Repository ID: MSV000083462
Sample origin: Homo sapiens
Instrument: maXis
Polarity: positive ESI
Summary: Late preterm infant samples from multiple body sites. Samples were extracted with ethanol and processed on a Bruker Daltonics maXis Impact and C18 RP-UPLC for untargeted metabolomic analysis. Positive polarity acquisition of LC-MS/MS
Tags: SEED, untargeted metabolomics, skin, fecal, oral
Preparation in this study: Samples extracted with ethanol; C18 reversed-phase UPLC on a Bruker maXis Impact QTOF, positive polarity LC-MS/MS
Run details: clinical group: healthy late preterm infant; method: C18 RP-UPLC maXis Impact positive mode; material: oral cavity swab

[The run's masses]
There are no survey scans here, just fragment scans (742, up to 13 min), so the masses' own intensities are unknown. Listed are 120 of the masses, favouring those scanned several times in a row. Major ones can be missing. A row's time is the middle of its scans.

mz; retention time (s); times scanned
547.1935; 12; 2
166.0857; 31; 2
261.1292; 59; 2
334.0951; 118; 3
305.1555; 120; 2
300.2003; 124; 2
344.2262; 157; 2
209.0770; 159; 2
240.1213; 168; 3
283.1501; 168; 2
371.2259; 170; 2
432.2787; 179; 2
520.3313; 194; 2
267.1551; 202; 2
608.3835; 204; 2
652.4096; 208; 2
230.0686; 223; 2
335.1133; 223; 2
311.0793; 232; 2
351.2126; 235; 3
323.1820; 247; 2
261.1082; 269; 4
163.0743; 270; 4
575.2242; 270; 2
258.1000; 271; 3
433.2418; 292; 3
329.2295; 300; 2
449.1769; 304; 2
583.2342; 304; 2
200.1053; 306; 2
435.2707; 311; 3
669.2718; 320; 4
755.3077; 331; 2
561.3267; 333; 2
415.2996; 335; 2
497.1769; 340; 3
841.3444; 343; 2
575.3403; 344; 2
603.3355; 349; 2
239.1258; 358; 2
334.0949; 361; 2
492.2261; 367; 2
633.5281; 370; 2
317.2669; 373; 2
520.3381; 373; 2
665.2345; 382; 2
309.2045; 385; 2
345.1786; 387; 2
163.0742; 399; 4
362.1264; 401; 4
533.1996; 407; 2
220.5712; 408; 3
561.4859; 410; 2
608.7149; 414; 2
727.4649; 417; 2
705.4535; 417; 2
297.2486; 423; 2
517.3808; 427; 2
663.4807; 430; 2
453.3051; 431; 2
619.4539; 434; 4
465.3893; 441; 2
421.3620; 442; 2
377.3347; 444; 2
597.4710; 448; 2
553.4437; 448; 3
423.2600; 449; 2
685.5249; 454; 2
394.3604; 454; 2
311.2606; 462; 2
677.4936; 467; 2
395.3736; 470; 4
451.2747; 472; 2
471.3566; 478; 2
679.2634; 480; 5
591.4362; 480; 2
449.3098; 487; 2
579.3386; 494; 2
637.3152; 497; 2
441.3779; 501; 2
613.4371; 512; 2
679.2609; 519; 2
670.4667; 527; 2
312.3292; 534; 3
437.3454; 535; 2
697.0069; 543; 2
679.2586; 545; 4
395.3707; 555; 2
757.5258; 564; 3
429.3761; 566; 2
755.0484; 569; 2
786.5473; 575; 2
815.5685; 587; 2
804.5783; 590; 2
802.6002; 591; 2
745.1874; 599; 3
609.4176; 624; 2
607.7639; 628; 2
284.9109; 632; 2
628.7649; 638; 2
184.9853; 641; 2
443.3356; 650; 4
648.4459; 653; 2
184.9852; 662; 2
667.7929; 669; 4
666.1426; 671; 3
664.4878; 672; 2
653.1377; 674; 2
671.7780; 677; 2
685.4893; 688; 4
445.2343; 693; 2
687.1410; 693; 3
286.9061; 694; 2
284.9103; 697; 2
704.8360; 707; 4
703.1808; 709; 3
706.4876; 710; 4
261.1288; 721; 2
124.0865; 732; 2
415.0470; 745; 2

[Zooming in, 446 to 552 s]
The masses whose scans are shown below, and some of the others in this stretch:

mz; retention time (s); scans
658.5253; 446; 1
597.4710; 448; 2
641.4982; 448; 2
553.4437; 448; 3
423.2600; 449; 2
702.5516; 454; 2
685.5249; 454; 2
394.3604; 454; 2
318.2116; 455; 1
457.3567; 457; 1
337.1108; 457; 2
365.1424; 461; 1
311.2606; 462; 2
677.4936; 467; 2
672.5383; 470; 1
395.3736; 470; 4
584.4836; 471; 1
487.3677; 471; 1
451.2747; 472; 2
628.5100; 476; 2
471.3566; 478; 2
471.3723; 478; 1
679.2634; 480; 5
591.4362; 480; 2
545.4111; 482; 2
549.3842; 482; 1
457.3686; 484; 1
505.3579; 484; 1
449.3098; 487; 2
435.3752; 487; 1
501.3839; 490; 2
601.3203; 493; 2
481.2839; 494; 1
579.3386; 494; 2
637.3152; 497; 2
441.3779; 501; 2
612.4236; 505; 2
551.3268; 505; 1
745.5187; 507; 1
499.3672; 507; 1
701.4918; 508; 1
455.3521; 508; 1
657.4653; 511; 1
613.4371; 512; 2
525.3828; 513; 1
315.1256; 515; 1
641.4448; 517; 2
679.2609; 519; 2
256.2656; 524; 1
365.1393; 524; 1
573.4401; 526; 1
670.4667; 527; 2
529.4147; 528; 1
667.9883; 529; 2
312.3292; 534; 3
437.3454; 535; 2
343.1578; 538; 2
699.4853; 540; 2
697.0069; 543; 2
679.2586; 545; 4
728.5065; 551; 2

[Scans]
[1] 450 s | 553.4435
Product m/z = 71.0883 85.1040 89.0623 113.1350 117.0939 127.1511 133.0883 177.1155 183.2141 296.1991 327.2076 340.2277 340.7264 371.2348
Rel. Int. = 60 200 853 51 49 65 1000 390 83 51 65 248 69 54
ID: Tentative composition C28H61N2O8+. Another ion of the same compound would help confirm this.
Fragment ions: 296.1991 C20H26NO+; 327.2076 C13H31N2O7+; 340.2277 C15H34NO7+; 371.2348 C15H35N2O8+

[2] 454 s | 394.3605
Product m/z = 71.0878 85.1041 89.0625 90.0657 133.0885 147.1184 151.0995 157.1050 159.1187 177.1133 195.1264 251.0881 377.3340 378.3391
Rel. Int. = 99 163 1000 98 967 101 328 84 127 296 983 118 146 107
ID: Losses from the precursor: NH3 to 377.3340.

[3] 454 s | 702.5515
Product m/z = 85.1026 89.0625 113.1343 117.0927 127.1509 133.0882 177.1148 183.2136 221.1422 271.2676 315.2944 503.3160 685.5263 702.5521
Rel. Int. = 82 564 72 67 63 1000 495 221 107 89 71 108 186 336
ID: Losses from the precursor: NH3 to 685.5263. By mass alone: 85.1026 C6H13+.

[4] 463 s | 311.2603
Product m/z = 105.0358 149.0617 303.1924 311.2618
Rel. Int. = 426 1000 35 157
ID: Tentative composition C19H35O3+. Another ion of the same compound would help confirm this. Much of the strong signal is not assigned to this ion.

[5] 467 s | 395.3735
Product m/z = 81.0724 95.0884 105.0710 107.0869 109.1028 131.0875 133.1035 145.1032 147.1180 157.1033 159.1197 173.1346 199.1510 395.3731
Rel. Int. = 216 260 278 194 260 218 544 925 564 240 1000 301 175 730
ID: Unknown.

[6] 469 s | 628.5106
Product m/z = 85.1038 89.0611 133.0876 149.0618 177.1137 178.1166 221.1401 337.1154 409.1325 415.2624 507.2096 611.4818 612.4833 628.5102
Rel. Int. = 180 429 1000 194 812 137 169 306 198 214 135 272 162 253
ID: Losses from the precursor: NH3 to 611.4818. By mass alone: 89.0611 C4H9O2+. Often a marker: 89.0611 (polyethylene glycol unit); isomers are possible.

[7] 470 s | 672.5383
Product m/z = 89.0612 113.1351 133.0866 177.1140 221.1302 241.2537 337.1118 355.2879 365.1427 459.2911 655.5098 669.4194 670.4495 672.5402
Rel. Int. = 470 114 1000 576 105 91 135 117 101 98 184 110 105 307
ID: Losses from the precursor: NH3 to 655.5098. Formula candidates: C38H74NO8+, score 0.59. If C38H74NO8+: assigned ions: 655.5098 C38H71O8+, 459.2911 C24H43O8+, 241.2537 C16H33O+, 221.1302 C17H17+.

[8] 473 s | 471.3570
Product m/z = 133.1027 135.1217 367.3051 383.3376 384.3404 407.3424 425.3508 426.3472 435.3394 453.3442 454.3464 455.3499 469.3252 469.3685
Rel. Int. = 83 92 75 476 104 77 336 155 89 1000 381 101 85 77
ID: Tentative composition C29H47N2O3+. This scan alone may not settle the call.
Fragment ions: 383.3376 C26H43N2+ (loss of C3H4O3); 407.3424 C28H43N2+ (loss of CH2O2 + H2O); 425.3508 C28H45N2O+ (loss of CH2O2); 435.3394 C29H43N2O+ (loss of 2 H2O); 453.3442 C29H45N2O2+ (loss of H2O)

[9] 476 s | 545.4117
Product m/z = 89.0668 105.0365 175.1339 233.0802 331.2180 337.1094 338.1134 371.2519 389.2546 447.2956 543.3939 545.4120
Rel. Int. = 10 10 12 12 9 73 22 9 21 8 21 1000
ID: Tentative composition C32H58NaO5+. Another ion of the same compound would help confirm this.

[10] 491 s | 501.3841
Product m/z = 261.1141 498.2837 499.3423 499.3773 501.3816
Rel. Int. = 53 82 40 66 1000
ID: Tentative composition C32H51O4+. What was isolated is the M+2 isotope of that ion.

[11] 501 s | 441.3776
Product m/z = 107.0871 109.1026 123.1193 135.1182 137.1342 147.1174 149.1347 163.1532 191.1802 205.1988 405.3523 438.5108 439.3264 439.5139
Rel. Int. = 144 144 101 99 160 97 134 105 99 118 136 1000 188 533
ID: Tentative composition C30H49O2+. This scan alone may not settle the call. Much of the strong signal is not assigned to this ion.

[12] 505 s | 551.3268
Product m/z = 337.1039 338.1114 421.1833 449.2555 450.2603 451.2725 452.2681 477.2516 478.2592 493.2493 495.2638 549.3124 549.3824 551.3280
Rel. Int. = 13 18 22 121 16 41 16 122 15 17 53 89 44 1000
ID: Ion C33H44FN2O4+, likely [M+H]+ of C33H43FN2O4; structure open. This scan alone may not settle the call.
Fragment ions: 421.1833 C26H26FO4+; 477.2516 C29H34FN2O3+ (loss of C4H10O); 493.2493 C29H34FN2O4+ (loss of C4H10); 495.2638 C29H36FN2O4+ (loss of C4H8); 551.3280 precursor
Possible structures for C33H43FN2O4 [M+H]+ (probability): Cc1nc2c(cc(C3CCC(C)(C)CC3)n2C)c(-c2cc(F)c3c(c2C)CCCO3)c1C(OC(C)(C)C)C(=O)O, p=27%; not listed, p=73%

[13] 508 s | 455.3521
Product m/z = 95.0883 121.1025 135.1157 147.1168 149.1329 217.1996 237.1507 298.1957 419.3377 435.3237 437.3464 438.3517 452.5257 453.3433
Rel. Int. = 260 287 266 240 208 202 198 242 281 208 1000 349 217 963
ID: Tentative composition C30H47O3+.

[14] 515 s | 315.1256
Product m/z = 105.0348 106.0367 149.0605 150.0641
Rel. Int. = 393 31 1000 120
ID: [M+H]+ of C18H18O5; probably Diethylene glycol dibenzoate, O=C(OCCOCCOC(=O)c1ccccc1)c1ccccc1 or a near isomer.
Fragment ions: 105.0348 C7H5O+; 149.0605 C9H9O2+
Possible structures for C18H18O5 [M+H]+ (probability): Diethylene glycol dibenzoate, O=C(OCCOCCOC(=O)c1ccccc1)c1ccccc1, p=45%; not listed, p=55%

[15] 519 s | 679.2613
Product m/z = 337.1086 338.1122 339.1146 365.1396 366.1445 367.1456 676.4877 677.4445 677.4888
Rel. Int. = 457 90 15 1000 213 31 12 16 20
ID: Formula candidates: C33H43O15+, score 0.32.

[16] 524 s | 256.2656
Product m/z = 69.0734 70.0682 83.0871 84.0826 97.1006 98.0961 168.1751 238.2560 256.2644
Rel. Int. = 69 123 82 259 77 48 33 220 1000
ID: Ion formula C16H34NO+; adduct and structure open. This scan alone may not settle the call.

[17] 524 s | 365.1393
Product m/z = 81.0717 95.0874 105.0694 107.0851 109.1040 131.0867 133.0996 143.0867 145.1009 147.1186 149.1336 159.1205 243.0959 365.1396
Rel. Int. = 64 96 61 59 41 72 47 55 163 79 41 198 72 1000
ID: By mass alone: 149.1336 C11H17+.

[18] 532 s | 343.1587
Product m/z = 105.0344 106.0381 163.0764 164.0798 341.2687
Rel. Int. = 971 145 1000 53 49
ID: [M+H]+ of C20H22O5; a weak lead is Di(propylene glycol) dibenzoate, CC(COCC(C)OC(=O)c1ccccc1)OC(=O)c1ccccc1 or something close to it. Likely class: Benzene and substituted derivatives. This scan alone may not settle the call.
Fragment ions: 105.0344 C7H5O+; 163.0764 C10H11O2+
Possible structures for C20H22O5 [M+H]+ (probability): Di(propylene glycol) dibenzoate, CC(COCC(C)OC(=O)c1ccccc1)OC(=O)c1ccccc1, p=44%; 3-(3-benzoyloxypropoxy)propyl benzoate, O=C(OCCCOCCCOC(=O)c1ccccc1)c1ccccc1, p=20%; 2-(2-benzoyloxypropoxy)propyl benzoate, CC(COC(=O)c1ccccc1)OCC(C)OC(=O)c1ccccc1, p=13%; 3-(2-benzoyloxypropoxy)propyl benzoate, CC(COCCCOC(=O)c1ccccc1)OC(=O)c1ccccc1, p=8%; not listed, p=15%

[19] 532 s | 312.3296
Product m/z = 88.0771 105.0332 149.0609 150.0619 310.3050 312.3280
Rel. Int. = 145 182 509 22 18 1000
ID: Ion formula C20H42NO+; adduct and structure open. This scan alone may not settle the call.

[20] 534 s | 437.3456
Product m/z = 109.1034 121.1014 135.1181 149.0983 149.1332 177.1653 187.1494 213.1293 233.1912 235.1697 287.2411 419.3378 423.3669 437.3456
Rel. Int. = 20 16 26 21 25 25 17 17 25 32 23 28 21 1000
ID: By mass alone: 149.1332 C11H17+, 121.1014 C9H13+.

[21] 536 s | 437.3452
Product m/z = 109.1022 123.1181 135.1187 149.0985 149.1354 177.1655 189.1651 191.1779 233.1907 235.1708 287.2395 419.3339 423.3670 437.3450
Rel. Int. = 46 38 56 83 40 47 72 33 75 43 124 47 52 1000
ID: Losses from the precursor: H2O to 419.3339. Formula candidates: C27H49O2S+, score 0.72. If C27H49O2S+: fragments: 419.3339 C27H47OS+, 287.2395 C17H35OS+, 191.1779 C14H23+, 189.1651 C11H25S+, 149.0985 C7H17OS+, 109.1022 C8H13+.

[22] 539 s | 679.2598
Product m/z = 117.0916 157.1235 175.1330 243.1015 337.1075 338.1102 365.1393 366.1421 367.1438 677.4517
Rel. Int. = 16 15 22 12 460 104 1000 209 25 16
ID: Formula candidates: C33H43O15+, score 0.44; C31H44NaO15+, score 0.11.

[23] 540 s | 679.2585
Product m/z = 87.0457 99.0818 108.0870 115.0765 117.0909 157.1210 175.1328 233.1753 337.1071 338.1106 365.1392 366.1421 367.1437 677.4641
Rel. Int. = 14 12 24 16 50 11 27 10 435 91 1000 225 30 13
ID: Formula candidates: C33H43O15+, score 0.46.

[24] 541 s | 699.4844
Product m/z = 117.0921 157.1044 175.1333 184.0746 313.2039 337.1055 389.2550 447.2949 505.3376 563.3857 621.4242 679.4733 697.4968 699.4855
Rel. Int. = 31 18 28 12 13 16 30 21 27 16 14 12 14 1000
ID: Losses from the precursor: HF to 679.4733. By mass alone: 117.0921 C6H13O2+.

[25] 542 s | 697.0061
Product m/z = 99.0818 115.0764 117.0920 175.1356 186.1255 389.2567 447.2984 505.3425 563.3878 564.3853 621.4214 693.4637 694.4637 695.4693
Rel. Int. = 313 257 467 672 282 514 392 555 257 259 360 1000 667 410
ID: By mass alone: 117.0920 C6H13O2+, 115.0764 C6H11O2+, 99.0818 C6H11O+.

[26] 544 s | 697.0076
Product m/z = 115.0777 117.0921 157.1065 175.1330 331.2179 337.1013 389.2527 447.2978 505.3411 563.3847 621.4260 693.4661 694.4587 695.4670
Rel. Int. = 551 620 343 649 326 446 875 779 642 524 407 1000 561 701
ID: By mass alone: 117.0921 C6H13O2+.

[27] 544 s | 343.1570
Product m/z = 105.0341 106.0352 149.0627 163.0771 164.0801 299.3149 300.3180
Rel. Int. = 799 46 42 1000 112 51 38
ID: Ion formula C20H23O5+; adduct and structure open. This scan alone may not settle the call. Much of the strong signal is not assigned to this ion.

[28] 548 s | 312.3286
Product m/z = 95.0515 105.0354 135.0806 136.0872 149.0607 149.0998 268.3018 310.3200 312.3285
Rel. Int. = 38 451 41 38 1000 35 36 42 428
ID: Tentative composition C20H42NO+. This scan alone may not settle the call. Much of the strong signal is not assigned to this ion.

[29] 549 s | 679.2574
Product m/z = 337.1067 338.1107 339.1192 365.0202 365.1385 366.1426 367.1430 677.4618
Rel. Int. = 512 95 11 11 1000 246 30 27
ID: Formula candidates: C33H43O15+, score 0.28.

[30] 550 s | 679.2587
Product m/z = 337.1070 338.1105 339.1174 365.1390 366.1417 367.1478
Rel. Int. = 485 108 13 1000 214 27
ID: Formula candidates: C33H43O15+, score 0.38.

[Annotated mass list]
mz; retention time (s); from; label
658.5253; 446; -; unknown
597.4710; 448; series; likely an ethoxylated polymer, in a series 44.026 Da apart in neutral mass
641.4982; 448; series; likely an ethoxylated polymer, in a series 44.026 Da apart in neutral mass
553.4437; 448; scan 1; tentatively C28H61N2O8+
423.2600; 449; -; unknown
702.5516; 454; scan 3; unknown
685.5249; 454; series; likely an ethoxylated polymer, in a series 44.026 Da apart in neutral mass
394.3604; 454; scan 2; unknown
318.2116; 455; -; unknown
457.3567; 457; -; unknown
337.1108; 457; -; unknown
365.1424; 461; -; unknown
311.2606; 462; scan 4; tentatively C19H35O3+ (the spectrum may be mixed)
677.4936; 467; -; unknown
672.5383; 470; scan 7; unknown
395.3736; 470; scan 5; unknown
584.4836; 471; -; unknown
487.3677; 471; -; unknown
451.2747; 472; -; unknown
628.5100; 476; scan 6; unknown
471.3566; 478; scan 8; tentatively C29H47N2O3+
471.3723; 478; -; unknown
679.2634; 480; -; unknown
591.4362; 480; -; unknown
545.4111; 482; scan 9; tentatively C32H58NaO5+
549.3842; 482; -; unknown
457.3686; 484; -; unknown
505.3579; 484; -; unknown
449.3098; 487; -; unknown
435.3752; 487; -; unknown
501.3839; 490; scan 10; perhaps an isotope peak of C32H51O4+
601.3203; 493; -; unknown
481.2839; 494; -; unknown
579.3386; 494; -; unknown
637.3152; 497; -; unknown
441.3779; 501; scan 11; tentatively C30H49O2+ (the spectrum may be mixed)
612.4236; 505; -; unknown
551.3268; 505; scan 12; probably C33H43FN2O4 [M+H]+
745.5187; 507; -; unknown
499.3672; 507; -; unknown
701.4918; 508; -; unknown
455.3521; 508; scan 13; tentatively C30H47O3+
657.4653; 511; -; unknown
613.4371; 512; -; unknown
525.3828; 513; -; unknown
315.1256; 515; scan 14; likely Diethylene glycol dibenzoate or an isomer, C18H18O5 [M+H]+, usually a lab contaminant
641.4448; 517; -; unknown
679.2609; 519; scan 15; unknown
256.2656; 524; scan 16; probably C16H34NO+
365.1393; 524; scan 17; unknown
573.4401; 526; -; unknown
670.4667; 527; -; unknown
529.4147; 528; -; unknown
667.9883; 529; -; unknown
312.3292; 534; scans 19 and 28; probably C20H42NO+
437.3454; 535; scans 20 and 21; unknown
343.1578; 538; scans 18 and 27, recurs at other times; tentatively Di(propylene glycol) dibenzoate or an isomer, C20H22O5 [M+H]+, usually a lab contaminant (perhaps background, or a peak's tail)
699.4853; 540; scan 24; unknown
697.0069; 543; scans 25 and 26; unknown
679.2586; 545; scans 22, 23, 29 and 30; unknown
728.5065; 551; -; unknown